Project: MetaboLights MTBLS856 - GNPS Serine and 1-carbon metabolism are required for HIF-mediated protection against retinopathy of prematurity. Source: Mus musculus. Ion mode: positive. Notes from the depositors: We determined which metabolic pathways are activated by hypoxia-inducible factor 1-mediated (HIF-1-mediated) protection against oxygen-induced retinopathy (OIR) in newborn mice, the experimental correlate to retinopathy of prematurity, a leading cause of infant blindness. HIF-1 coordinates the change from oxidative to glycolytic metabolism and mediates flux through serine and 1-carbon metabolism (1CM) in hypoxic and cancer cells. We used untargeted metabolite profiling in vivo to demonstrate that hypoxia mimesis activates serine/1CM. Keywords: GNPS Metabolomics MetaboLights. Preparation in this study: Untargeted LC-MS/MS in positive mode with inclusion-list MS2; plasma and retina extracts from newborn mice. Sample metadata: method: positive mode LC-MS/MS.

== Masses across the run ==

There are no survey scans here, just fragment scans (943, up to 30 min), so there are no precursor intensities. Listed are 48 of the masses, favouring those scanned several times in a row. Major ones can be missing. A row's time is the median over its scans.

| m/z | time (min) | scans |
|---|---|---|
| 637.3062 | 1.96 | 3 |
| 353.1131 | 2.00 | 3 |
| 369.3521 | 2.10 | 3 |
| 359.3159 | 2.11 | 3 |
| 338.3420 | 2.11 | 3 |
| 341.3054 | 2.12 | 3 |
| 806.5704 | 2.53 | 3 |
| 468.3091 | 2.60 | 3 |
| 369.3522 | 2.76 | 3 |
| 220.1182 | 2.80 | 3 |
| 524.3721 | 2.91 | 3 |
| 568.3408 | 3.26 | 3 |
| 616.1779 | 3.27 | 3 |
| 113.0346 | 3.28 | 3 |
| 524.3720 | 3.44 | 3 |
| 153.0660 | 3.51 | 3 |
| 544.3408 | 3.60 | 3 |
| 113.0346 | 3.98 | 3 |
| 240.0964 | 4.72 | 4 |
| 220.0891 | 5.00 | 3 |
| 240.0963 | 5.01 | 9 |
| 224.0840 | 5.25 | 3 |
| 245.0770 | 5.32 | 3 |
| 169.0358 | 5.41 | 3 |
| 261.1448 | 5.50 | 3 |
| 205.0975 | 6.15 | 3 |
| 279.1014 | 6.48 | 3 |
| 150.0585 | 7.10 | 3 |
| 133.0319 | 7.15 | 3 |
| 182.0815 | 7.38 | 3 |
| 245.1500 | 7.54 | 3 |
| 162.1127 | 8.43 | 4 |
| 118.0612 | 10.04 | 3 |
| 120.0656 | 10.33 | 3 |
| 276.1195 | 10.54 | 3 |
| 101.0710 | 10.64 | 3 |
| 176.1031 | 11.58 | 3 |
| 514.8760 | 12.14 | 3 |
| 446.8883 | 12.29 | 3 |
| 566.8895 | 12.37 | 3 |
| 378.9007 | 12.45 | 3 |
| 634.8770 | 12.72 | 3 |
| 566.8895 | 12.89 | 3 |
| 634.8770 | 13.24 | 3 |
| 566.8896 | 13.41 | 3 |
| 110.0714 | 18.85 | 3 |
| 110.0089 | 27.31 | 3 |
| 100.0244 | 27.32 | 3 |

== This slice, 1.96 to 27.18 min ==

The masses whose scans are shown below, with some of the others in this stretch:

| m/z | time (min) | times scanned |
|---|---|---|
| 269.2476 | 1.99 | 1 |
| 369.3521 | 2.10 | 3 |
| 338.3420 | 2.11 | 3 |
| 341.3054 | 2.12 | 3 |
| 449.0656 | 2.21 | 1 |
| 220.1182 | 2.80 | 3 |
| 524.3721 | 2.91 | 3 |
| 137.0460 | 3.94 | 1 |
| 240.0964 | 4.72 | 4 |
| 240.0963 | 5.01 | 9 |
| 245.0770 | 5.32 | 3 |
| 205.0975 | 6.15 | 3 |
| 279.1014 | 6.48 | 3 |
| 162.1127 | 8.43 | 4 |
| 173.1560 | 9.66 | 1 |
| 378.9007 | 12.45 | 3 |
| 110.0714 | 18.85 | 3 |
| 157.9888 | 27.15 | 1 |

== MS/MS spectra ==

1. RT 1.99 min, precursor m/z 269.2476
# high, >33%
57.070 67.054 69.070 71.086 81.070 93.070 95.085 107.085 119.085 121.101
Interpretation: Ion formula probably C17H33O2+. (p = 0.84).
Assigned peaks:
m/z 57.070 C4H9+
m/z 67.054 C5H7+
m/z 69.070 C5H9+
m/z 71.086 C5H11+
m/z 81.070 C6H9+
m/z 93.070 C7H9+
m/z 95.085 C7H11+
m/z 107.085 C8H11+
m/z 119.085 C9H11+
m/z 121.101 C9H13+

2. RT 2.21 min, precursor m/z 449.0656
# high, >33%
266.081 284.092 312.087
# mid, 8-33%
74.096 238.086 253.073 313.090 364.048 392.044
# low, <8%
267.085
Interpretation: Candidate ion formulas, none certain: C19H17N2O9S+, score 0.62. If right, neutral C19H16N2O9S, [M+H]+. Assuming C19H17N2O9S+: assigned product ions: 392.044 C17H14NO8S+, 364.048 C16H14NO7S+, 312.087 C17H14NO5+, 284.092 C16H14NO4+, 266.081 C16H12NO3+, 238.086 C15H12NO2+.

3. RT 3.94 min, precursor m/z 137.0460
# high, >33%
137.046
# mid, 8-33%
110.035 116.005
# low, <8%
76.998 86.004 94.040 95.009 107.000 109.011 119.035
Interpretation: C5H5N4O+; most likely C5H4N4O as [M+H]+. No structure assigned.

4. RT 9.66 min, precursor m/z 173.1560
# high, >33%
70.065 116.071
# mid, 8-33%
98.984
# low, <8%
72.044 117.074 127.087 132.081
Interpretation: No annotation.

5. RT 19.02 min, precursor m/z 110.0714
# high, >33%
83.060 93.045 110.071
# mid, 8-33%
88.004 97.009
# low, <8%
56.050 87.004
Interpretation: C5H8N3+; most likely C5H7N3 as [M+H]+. No structure assigned. (p = 0.88).
Assigned peaks:
m/z 56.050 C3H6N+
m/z 83.060 C4H7N2+
m/z 93.045 C5H5N2+
m/z 110.071 C5H8N3+ (precursor)
Possible structures for C5H7N3 [M+H]+ (probability):
6% 2-(1H-imidazol-5-yl)ethenamine, NC=Cc1cnc[nH]1
4% 3,4-diaminopyridine, N=c1cc[nH]cc1N
90% none of these

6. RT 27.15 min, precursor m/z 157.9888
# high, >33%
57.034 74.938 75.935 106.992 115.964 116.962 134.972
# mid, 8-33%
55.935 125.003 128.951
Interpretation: Reads as inorganic or metal-containing ion. (p = 0.80)

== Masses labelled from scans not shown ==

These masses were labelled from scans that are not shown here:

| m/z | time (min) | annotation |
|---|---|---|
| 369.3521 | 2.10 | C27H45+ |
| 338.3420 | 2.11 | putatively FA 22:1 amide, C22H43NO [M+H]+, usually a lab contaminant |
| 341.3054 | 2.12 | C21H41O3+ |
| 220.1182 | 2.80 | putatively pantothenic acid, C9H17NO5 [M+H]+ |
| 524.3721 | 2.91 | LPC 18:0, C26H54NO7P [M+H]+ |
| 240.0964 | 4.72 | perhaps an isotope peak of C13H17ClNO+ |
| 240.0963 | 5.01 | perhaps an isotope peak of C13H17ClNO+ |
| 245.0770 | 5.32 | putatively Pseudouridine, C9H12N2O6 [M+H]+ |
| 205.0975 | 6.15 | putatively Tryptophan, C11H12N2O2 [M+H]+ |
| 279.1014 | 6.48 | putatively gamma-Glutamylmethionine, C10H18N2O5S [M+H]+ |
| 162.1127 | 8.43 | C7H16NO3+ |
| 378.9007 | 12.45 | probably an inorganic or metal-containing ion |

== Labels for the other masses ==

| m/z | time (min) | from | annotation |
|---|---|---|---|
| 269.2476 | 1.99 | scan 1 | tentatively C17H33O2+ |
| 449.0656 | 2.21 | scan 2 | unassigned |
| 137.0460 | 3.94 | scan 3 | probably C5H4N4O [M+H]+ |
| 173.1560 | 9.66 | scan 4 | unassigned |
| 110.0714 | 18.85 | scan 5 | probably C5H7N3 [M+H]+ |
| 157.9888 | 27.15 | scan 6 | probably an inorganic or metal-containing ion |